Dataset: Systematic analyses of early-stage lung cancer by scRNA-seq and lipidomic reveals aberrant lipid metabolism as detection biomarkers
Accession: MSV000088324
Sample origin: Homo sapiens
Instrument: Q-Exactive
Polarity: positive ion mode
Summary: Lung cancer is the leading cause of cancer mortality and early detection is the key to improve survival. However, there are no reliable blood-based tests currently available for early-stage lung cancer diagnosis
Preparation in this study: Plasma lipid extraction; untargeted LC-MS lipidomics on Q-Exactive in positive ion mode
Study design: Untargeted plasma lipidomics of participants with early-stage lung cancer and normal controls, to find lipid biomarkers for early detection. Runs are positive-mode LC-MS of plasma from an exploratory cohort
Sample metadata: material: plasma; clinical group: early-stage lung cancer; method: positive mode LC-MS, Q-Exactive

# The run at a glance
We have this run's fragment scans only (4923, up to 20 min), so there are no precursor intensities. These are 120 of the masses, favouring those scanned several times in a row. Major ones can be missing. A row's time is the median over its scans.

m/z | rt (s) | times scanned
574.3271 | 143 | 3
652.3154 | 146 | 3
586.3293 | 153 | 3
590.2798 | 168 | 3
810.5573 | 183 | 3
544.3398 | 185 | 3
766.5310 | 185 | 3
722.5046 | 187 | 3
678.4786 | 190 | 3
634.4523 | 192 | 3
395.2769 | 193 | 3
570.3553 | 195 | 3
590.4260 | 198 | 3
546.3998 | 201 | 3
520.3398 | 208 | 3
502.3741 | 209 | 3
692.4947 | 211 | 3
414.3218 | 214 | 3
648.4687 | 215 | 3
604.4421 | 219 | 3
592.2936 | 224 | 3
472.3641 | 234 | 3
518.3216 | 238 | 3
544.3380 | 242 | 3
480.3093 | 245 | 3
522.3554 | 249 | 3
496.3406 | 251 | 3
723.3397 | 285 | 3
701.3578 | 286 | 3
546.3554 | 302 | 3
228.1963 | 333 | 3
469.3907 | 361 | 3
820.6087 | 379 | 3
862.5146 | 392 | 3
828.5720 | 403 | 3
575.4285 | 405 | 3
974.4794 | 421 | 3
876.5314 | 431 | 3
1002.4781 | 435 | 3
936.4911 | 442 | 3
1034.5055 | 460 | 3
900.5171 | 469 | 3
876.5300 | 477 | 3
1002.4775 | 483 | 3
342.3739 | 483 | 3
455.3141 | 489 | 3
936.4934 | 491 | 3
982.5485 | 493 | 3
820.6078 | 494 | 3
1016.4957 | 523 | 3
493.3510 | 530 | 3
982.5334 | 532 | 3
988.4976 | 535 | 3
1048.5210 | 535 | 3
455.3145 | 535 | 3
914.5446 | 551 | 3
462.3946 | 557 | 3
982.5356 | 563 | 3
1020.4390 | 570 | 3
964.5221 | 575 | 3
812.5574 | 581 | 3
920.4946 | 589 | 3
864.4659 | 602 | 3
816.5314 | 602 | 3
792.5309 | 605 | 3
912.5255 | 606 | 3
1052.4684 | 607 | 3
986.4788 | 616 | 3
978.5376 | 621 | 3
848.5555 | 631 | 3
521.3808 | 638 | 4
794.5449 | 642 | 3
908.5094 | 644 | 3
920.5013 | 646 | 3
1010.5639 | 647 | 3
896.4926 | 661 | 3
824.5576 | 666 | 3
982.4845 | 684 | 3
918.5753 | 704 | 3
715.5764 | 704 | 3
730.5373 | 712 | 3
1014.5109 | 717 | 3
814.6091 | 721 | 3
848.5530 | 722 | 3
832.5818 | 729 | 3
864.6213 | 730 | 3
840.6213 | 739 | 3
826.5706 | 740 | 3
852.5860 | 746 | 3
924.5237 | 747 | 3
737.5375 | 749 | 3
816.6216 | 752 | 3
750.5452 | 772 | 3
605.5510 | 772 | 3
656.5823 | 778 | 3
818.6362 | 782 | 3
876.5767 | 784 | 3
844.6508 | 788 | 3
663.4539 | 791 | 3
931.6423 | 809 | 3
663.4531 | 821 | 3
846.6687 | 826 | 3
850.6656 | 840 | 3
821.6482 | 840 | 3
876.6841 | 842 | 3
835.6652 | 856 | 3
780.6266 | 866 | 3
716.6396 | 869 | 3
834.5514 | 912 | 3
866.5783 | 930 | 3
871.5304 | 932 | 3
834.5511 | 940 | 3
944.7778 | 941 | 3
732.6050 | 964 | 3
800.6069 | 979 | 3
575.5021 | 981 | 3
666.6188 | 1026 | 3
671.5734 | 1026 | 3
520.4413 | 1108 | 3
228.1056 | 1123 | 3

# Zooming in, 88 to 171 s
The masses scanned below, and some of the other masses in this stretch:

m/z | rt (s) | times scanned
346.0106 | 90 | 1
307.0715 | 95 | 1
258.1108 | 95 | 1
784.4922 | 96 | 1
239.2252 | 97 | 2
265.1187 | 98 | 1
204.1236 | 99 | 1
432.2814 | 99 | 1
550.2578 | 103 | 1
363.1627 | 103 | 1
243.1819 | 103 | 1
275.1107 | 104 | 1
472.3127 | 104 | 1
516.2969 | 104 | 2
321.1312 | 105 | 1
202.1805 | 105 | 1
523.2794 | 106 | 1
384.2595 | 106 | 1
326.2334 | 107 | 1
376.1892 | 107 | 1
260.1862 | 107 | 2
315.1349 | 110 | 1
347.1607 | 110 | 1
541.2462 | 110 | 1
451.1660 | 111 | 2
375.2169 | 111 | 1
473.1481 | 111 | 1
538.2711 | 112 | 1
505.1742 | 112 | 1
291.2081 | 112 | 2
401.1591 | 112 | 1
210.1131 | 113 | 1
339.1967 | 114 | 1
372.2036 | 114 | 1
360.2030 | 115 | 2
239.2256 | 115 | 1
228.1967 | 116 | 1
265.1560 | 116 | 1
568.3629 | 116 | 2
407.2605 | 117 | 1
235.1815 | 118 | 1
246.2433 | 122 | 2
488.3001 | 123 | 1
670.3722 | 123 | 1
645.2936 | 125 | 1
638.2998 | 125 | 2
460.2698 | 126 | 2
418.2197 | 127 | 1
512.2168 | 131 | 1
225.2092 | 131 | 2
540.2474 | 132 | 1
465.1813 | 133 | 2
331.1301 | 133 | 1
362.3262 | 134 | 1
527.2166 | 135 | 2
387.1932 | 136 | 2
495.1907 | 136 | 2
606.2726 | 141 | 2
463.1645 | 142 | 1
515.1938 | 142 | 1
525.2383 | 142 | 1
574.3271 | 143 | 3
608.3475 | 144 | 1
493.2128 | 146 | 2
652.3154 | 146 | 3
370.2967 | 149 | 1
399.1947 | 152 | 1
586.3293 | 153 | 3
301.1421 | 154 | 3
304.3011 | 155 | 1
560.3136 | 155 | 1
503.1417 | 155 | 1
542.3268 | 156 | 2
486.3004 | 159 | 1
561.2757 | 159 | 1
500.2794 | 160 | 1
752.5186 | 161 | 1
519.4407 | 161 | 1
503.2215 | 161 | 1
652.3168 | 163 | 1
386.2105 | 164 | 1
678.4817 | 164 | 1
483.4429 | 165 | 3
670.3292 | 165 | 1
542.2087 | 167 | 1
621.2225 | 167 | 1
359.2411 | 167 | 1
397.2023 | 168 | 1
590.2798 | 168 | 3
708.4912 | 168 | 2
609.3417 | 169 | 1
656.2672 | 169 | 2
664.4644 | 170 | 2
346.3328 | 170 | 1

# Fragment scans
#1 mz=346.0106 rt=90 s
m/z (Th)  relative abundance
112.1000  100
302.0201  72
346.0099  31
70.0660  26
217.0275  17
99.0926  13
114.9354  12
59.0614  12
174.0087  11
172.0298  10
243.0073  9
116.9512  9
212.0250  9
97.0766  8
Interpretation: Low-mass fragments fit 99.0926 C5H11N2+, 97.0766 C5H9N2+, 70.0660 C4H8N+, 59.0614 C2H7N2+. Possible markers: 70.0660 (proline immonium).

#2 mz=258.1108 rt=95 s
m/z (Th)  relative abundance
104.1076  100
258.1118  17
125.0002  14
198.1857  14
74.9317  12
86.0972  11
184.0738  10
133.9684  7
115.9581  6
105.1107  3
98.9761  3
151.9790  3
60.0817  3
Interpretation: Low-mass fragments fit 104.1076 C5H14NO+, 86.0972 C5H12N+. Possible markers: 104.1076 (choline). Ranked ion formulas (unconfirmed): C8H21NO6P+ 0.21. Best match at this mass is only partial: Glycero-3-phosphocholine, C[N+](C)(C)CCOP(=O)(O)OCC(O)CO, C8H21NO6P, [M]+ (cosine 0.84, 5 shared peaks).

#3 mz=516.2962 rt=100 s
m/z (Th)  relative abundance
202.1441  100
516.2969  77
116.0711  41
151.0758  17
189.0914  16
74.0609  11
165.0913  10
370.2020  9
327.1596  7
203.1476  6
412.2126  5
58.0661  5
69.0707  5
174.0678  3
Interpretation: [M]+ of C29H42NO7, probably COc1ccc(CC2c3cc(OC)c(OC)cc3CC[N+]2(C)CCC(=O)OCCCCCO)cc1OC. Likely class: Isoquinolines and derivatives.
Assigned peaks: 58.0661 C3H8N+ | 69.0707 C5H9+ | 74.0609 C3H8NO+ | 116.0711 C5H10NO2+ | 151.0758 C9H11O2+ (*Cc1ccc(OC)c(OC)c1) | 165.0913 C10H13O2+ | 189.0914 C12H13O2+ | 202.1441 C10H20NO3+ | 327.1596 C20H23O4+ (C9H19NO3 lost) | 370.2020 C22H28NO4+ (C7H14O3 lost) | 412.2126 C24H30NO5+ (C5H12O2 lost) | 516.2969 C29H42NO7+ precursor
Structure candidates for C29H42NO7 [M]+, most likely first: COc1ccc(CC2c3cc(OC)c(OC)cc3CC[N+]2(C)CCC(=O)OCCCCCO)cc1OC: 0.77 | none of these: 0.23

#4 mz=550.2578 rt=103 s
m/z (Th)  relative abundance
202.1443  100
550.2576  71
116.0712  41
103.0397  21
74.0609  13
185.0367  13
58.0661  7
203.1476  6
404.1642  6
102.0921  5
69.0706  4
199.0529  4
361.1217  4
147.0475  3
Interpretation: Low-mass fragments fit 116.0712 C5H10NO2+, 103.0397 C4H7O3+, 74.0609 C3H8NO+, 58.0661 C3H8N+.

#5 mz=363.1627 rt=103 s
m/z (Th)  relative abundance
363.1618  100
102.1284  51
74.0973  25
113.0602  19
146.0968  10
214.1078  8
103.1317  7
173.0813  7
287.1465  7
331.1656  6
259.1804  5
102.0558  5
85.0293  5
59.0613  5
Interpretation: Low-mass fragments fit 146.0968 C10H12N+, 102.1284 C6H16N+, 102.0558 C4H8NO2+, 85.0293 C4H5O2+, 74.0973 C4H12N+, 59.0613 C2H7N2+.

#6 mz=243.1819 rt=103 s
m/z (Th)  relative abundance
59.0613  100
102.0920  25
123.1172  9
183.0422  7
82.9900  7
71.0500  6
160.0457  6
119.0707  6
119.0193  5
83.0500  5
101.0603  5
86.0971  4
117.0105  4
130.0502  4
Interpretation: Low-mass fragments fit 123.1172 C9H15+, 59.0613 C2H7N2+. Ranked ion formulas (unconfirmed): C11H23N4O2+ 0.15.

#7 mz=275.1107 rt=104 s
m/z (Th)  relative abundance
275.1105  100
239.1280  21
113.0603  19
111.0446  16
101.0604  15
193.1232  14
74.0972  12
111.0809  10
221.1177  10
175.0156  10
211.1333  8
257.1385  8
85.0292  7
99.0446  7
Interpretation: Low-mass fragments fit 85.0292 C4H5O2+, 74.0972 C4H12N+.

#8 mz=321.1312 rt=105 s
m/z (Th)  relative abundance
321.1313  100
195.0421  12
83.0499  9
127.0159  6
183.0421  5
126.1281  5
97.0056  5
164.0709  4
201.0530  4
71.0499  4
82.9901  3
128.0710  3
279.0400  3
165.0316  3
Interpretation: Tentative composition C12H26KO7+. Another ion of the same compound would help confirm this.

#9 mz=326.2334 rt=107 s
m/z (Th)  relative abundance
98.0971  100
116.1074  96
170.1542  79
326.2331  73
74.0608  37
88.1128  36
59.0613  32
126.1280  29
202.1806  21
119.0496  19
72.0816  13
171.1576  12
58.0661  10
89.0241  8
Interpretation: [M+H]+ of C18H31NO4; best candidate, uncertain: Bisoprolol, CC(C)NCC(O)COc1ccc(COCCOC(C)C)cc1.
Assigned peaks: 58.0661 C3H8N+ | 72.0816 C4H10N+ | 74.0608 C3H8NO+ | 88.1128 C5H14N+ | 89.0241 C3H5O3+ | 98.0971 C6H12N+ | 116.1074 C6H14NO+ | 119.0496 C8H7O+ | 126.1280 C8H16N+ | 170.1542 C10H20NO+ (C8H12O3 lost) | 202.1806 C11H24NO2+ (C7H8O2 lost) | 326.2331 C18H32NO4+ precursor
Structure candidates for C18H31NO4 [M+H]+, most likely first: Bisoprolol, CC(C)NCC(O)COc1ccc(COCCOC(C)C)cc1: 0.56 | none of these: 0.44

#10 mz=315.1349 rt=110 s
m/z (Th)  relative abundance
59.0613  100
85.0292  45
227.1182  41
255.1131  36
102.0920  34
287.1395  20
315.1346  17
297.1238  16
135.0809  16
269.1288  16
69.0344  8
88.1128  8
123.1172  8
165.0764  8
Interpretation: Ion C17H19N2O4+, likely [M+H]+ of C17H18N2O4; structure open.
Assigned peaks: 59.0613 C2H7N2+ | 69.0344 C4H5O+ | 85.0292 C4H5O2+ | 102.0920 C5H12NO+ | 123.1172 C9H15+ (C8H4N2O4 lost) | 135.0809 C9H11O+ (C8H8N2O3 lost) | 227.1182 C14H15N2O+ (C3H4O3 lost) | 255.1131 C15H15N2O2+ (C2H4O2 lost) | 269.1288 C16H17N2O2+ (CH2O2 lost) | 287.1395 C16H19N2O3+ (CO lost) | 297.1238 C17H17N2O3+ (H2O lost) | 315.1346 C17H19N2O4+ precursor

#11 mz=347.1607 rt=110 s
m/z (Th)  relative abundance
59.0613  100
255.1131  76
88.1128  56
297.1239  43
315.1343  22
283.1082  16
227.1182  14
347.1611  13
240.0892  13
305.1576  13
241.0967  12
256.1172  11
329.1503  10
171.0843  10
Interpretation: Tentative composition C18H23N2O5+. The call may need more than this one scan.
Assigned peaks: 59.0613 C2H7N2+ | 88.1128 C5H14N+ | 227.1182 C14H15N2O+ (C4H8O4 lost) | 240.0892 C11H14NO5+ (C7H9N lost) | 241.0967 C14H13N2O2+ (C4H10O3 lost) | 255.1131 C15H15N2O2+ (C3H8O3 lost) | 283.1082 C16H15N2O3+ | 297.1239 C17H17N2O3+ | 315.1343 C17H19N2O4+ (CH4O lost) | 329.1503 C18H21N2O4+ (H2O lost) | 347.1611 C18H23N2O5+ precursor

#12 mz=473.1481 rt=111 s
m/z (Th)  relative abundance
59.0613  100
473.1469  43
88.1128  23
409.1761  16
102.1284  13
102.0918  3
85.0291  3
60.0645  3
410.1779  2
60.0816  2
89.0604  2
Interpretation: Low-mass fragments fit 102.1284 C6H16N+, 88.1128 C5H14N+, 59.0613 C2H7N2+.

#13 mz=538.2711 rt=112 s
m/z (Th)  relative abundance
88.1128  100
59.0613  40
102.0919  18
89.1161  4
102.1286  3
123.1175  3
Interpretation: Low-mass fragments fit 88.1128 C5H14N+, 59.0613 C2H7N2+.

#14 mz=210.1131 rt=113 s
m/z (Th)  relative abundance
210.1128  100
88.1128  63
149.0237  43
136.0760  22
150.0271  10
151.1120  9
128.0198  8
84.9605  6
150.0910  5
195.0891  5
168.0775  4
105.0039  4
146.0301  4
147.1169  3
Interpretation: Tentative composition C11H16NO3+.

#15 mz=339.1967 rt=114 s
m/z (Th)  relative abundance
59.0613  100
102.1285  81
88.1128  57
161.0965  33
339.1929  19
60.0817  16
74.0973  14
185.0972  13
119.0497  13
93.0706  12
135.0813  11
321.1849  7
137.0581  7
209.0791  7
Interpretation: Composition C22H27O3+; not identified further. Some main peaks are unassigned, so the spectrum may be mixed.

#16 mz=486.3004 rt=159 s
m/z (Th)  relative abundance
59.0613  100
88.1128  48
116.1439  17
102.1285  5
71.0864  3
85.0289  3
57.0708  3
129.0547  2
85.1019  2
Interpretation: Low-mass fragments fit 116.1439 C7H18N+, 88.1128 C5H14N+, 59.0613 C2H7N2+. Ranked ion formulas (unconfirmed): C24H44N3O5S+ 0.17.

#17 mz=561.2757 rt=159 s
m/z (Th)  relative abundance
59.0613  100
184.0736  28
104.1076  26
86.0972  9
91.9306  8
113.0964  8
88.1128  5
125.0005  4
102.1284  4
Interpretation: Ranked ion formulas (unconfirmed): C36H37N2O4+ 0.63. The first would be C36H36N2O4 as [M+H]+. If C36H37N2O4+: assigned product ions: 113.0964 C7H13O+, 104.1076 C5H14NO+, 88.1128 C5H14N+, 86.0972 C5H12N+, 59.0613 C2H7N2+.

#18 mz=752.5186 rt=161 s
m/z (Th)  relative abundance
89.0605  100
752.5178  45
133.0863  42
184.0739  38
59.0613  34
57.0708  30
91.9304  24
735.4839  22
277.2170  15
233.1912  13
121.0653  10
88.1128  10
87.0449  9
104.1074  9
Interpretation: Low-mass fragments fit 104.1074 C5H14NO+, 89.0605 C4H9O2+, 88.1128 C5H14N+, 87.0449 C4H7O2+, 59.0613 C2H7N2+, 57.0708 C4H9+. Possible markers: 89.0605 (polyethylene glycol unit).

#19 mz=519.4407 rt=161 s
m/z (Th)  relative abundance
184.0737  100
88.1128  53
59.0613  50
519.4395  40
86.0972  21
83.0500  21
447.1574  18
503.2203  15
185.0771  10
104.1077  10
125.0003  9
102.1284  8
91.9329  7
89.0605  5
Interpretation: Low-mass fragments fit 104.1077 C5H14NO+, 102.1284 C6H16N+, 88.1128 C5H14N+, 86.0972 C5H12N+, 59.0613 C2H7N2+.

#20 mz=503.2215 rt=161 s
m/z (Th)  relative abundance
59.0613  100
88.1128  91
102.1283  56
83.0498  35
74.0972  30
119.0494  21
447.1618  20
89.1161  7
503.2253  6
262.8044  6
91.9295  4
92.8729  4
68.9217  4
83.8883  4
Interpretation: Neutral losses: C4H8 to 447.1618. Low-mass fragments fit 102.1283 C6H16N+, 88.1128 C5H14N+, 74.0972 C4H12N+, 59.0613 C2H7N2+. Ranked ion formulas (unconfirmed): C26H35N2O6S+ 0.09.

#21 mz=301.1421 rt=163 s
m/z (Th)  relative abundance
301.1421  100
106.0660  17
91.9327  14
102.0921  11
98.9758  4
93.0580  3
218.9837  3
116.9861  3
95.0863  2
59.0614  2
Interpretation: Low-mass fragments fit 106.0660 C7H8N+, 95.0863 C7H11+, 59.0614 C2H7N2+.

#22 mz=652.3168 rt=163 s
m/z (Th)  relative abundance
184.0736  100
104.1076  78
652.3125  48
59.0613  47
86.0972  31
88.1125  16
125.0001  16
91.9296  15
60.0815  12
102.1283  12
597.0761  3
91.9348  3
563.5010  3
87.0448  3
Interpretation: Low-mass fragments fit 104.1076 C5H14NO+, 102.1283 C6H16N+, 88.1125 C5H14N+, 86.0972 C5H12N+, 60.0815 C3H10N+, 59.0613 C2H7N2+. Possible markers: 104.1076 (choline).

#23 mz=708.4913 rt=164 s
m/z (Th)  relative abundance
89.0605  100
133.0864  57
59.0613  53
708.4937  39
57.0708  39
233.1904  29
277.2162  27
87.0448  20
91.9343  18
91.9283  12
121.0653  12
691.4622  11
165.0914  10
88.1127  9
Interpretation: Tentative composition C36H70NO12+.
Assigned peaks: 57.0708 C4H9+ | 87.0448 C4H7O2+ | 89.0605 C4H9O2+ | 121.0653 C8H9O+ | 133.0864 C6H13O3+ | 165.0914 C10H13O2+ | 233.1904 C16H25O+ | 277.2162 C18H29O2+ | 691.4622 C36H67O12+ (NH3 lost) | 708.4937 C36H70NO12+ precursor
Structure candidates for C36H66O12 [M+NH4]+, most likely first: Octoxynol-11, CC(C)(C)CC(C)(C)c1ccc(OCCOCCOCCOCCOCCOCCOCCOCCOCCOCCOCCO)cc1: 0.44 | CCCCCCCCc1ccc(OCCOCCOCCOCCOCCOCCOCCOCCOCCOCCOCCO)cc1: 0.04 | none of these: 0.52

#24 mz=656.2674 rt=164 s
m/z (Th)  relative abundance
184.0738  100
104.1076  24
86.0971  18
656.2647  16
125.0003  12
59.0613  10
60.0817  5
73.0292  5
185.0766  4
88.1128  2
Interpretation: Low-mass fragments fit 104.1076 C5H14NO+, 86.0971 C5H12N+, 59.0613 C2H7N2+. Possible markers: 104.1076 (choline).

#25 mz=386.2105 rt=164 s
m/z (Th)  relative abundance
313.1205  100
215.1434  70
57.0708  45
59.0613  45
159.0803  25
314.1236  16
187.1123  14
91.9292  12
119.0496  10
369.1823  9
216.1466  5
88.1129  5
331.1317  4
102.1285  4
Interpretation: Low-mass fragments fit 59.0613 C2H7N2+, 57.0708 C4H9+. Ranked ion formulas (unconfirmed): C21H28N3O4+ 0.13.

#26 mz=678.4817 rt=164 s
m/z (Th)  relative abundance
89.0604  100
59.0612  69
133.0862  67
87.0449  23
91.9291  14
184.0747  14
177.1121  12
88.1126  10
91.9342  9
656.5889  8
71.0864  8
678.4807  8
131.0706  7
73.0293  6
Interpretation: Ion C35H68NO11+, likely [M+NH4]+ of C35H64O11; structure open. A better scan would help confirm this.
Assigned peaks: 71.0864 C5H11+ | 73.0293 C3H5O2+ | 87.0449 C4H7O2+ | 89.0604 C4H9O2+ | 131.0706 C6H11O3+ | 133.0862 C6H13O3+ | 177.1121 C8H17O4+ | 678.4807 C35H68NO11+ precursor
Structure candidates for C35H64O11 [M+NH4]+, most likely first: CCCCCCCCCc1ccc(OCCOCCOCCOCCOCCOCCOCCOCCOCCOCCO)cc1: 0.39 | CCCCCCC(C)(C)c1ccc(OCCOCCOCCOCCOCCOCCOCCOCCOCCOCCO)cc1: 0.05 | CCCCCCCCCc1ccccc1OCCOCCOCCOCCOCCOCCOCCOCCOCCOCCO: 0.03 | CC(C)C(C)CC(C)(C)c1ccc(OCCOCCOCCOCCOCCOCCOCCOCCOCCOCCO)cc1: 0.03 | none of these: 0.50

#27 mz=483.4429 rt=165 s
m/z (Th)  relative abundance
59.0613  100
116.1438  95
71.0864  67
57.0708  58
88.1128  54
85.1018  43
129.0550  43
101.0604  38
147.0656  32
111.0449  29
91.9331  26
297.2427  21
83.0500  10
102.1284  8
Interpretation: Ion C30H59O4+, likely [M+H]+ of C30H58O4; structure open. Likely class: Fatty Acyls. A better scan would help confirm this.
Assigned peaks: 57.0708 C4H9+ | 71.0864 C5H11+ | 83.0500 C5H7O+ | 85.1018 C6H13+ | 101.0604 C5H9O2+ | 111.0449 C6H7O2+ | 129.0550 C6H9O3+ | 147.0656 C6H11O4+ | 297.2427 C18H33O3+ (C12H26O lost)
Structure candidates for C30H58O4 [M+H]+, most likely first: bis(10-methylundecyl) hexanedioate, CC(C)CCCCCCCCCOC(=O)CCCCC(=O)OCCCCCCCCCC(C)C: 0.21 | didodecyl hexanedioate, CCCCCCCCCCCCOC(=O)CCCCC(=O)OCCCCCCCCCCCC: 0.08 | bis(2-ethyldecyl) hexanedioate, CCCCCCCCC(CC)COC(=O)CCCCC(=O)OCC(CC)CCCCCCCC: 0.04 | bis(2-butyloctyl) hexanedioate, CCCCCCC(CCCC)COC(=O)CCCCC(=O)OCC(CCCC)CCCCCC: 0.04 | none of these: 0.63

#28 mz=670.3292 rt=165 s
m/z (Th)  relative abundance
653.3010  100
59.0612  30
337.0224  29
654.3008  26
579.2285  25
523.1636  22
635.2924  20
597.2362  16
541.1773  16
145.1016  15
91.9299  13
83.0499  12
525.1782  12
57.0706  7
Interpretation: Neutral losses: H2O + NH3 to 635.2924. Low-mass fragments fit 145.1016 C11H13+, 59.0612 C2H7N2+, 57.0706 C4H9+. Ranked ion formulas (unconfirmed): C34H45FN5O8+ 0.09.

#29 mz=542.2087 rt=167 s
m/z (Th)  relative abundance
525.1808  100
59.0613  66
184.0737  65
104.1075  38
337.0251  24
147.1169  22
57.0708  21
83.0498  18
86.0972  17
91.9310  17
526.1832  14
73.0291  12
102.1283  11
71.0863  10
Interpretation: Low-mass fragments fit 104.1075 C5H14NO+, 102.1283 C6H16N+, 86.0972 C5H12N+, 73.0291 C3H5O2+, 71.0863 C5H11+, 59.0613 C2H7N2+, 57.0708 C4H9+. Possible markers: 104.1075 (choline). Ranked ion formulas (unconfirmed): C34H28N3O4+ 0.18.

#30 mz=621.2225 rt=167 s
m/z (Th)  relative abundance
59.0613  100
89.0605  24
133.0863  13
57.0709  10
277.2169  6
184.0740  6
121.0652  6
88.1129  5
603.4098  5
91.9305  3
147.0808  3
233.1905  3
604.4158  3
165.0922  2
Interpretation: Low-mass fragments fit 89.0605 C4H9O2+, 88.1129 C5H14N+, 59.0613 C2H7N2+, 57.0709 C4H9+. Possible markers: 89.0605 (polyethylene glycol unit).

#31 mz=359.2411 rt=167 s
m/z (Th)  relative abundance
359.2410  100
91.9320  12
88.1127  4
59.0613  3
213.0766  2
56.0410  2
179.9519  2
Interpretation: Composition C17H36NaO6+; not identified further. Another ion of the same compound would help confirm this.

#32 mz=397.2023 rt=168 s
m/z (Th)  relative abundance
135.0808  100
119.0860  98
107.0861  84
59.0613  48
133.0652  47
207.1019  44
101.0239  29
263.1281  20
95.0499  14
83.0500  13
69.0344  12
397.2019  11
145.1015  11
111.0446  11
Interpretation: Ion C24H29O5+, likely [M+H]+ of C24H28O5; structure open.
Assigned peaks: 69.0344 C4H5O+ | 83.0500 C5H7O+ | 95.0499 C6H7O+ | 101.0239 C4H5O3+ | 107.0861 C8H11+ | 111.0446 C6H7O2+ | 119.0860 C9H11+ | 133.0652 C9H9O+ | 135.0808 C9H11O+ | 145.1015 C11H13+ | 207.1019 C12H15O3+ (C12H14O2 lost) | 263.1281 C15H19O4+ (C9H10O lost) | 397.2019 C24H29O5+ precursor

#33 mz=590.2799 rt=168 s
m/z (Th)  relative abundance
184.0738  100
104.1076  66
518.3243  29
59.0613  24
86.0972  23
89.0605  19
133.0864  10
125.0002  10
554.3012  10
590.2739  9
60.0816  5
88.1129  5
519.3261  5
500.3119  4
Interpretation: Low-mass fragments fit 104.1076 C5H14NO+, 89.0605 C4H9O2+, 88.1129 C5H14N+, 86.0972 C5H12N+, 60.0816 C3H10N+, 59.0613 C2H7N2+. Possible markers: 104.1076 (choline), 89.0605 (polyethylene glycol unit).

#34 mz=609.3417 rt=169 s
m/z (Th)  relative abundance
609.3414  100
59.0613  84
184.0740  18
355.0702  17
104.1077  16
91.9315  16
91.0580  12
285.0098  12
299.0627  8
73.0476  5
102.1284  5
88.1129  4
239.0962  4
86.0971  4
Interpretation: Tentative composition C34H50NaO8+. Another ion of the same compound would help confirm this. Some main peaks are unassigned, so the spectrum may be mixed.

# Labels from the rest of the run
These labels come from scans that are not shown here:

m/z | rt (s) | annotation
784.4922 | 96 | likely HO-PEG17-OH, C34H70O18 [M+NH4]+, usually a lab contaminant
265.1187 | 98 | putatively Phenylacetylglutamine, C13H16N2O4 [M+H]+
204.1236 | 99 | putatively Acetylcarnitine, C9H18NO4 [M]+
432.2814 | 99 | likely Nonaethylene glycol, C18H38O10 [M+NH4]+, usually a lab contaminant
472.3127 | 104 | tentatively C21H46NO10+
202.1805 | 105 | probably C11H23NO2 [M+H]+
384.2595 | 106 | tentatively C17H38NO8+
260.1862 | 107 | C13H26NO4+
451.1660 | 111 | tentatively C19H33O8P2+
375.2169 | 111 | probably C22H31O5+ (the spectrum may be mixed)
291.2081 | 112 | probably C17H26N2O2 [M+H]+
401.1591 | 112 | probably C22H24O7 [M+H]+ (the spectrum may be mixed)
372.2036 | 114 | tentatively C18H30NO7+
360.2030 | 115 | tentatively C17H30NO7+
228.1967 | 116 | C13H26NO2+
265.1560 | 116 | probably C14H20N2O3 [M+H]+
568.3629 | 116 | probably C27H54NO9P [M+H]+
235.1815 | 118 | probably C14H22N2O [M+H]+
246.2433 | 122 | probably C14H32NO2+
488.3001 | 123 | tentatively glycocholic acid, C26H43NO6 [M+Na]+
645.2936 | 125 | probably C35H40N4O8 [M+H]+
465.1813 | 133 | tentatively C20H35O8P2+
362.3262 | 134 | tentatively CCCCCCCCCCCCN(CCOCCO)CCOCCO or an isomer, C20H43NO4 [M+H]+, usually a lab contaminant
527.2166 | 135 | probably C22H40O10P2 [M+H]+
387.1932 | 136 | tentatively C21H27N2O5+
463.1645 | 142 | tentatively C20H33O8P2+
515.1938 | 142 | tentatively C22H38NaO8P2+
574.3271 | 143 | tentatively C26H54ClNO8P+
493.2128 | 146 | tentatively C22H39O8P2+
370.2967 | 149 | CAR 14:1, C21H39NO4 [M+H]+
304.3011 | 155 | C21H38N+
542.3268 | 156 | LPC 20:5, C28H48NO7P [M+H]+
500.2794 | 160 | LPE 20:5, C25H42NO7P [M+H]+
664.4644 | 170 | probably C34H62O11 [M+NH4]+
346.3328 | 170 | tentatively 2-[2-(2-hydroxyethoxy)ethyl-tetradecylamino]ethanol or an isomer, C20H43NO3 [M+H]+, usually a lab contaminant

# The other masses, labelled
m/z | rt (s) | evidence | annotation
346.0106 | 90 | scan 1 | no label
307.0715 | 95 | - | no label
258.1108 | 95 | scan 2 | no label
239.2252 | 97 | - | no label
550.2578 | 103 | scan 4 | no label
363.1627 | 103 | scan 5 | no label
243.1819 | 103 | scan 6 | no label
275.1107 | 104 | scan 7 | no label
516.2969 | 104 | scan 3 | likely COc1ccc(CC2c3cc(OC)c(OC)cc3CC[N+]2(C)CCC(=O)OCCCCCO)cc1OC, C29H42NO7 [M]+
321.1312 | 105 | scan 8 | tentatively C12H26KO7+
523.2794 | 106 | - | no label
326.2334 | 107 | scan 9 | tentatively Bisoprolol, C18H31NO4 [M+H]+
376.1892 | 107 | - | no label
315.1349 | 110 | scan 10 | probably C17H18N2O4 [M+H]+
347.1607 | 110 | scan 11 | tentatively C18H23N2O5+
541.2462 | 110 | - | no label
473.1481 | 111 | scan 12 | no label
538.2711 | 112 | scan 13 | no label
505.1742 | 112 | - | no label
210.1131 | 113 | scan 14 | tentatively C11H16NO3+
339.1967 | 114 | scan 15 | probably C22H27O3+ (the spectrum may be mixed)
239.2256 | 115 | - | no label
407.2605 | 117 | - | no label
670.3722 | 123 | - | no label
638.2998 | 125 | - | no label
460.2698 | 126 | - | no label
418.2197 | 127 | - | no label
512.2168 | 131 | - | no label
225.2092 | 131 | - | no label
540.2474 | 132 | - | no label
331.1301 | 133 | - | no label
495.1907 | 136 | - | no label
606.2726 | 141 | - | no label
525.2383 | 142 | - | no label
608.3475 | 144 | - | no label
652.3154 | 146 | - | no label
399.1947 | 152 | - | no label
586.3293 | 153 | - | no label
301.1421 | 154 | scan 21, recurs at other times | no label (perhaps background, or a peak's tail)
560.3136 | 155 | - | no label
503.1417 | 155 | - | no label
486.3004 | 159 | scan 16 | no label
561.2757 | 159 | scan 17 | no label
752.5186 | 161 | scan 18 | no label
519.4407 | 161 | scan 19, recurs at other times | no label (perhaps background, or a peak's tail)
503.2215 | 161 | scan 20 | no label
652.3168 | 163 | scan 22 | no label
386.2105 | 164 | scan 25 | no label
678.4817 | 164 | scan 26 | probably C35H64O11 [M+NH4]+
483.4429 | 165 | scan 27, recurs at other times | probably C30H58O4 [M+H]+ (perhaps background, or a peak's tail)
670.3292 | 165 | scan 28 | no label
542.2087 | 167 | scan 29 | no label
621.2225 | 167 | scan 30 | no label
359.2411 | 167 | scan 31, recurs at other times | probably C17H36NaO6+ (perhaps background, or a peak's tail)
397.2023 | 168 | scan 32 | probably C24H28O5 [M+H]+
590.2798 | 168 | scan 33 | no label
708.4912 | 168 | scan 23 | tentatively C36H70NO12+
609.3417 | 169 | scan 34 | tentatively C34H50NaO8+ (the spectrum may be mixed)
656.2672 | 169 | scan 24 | no label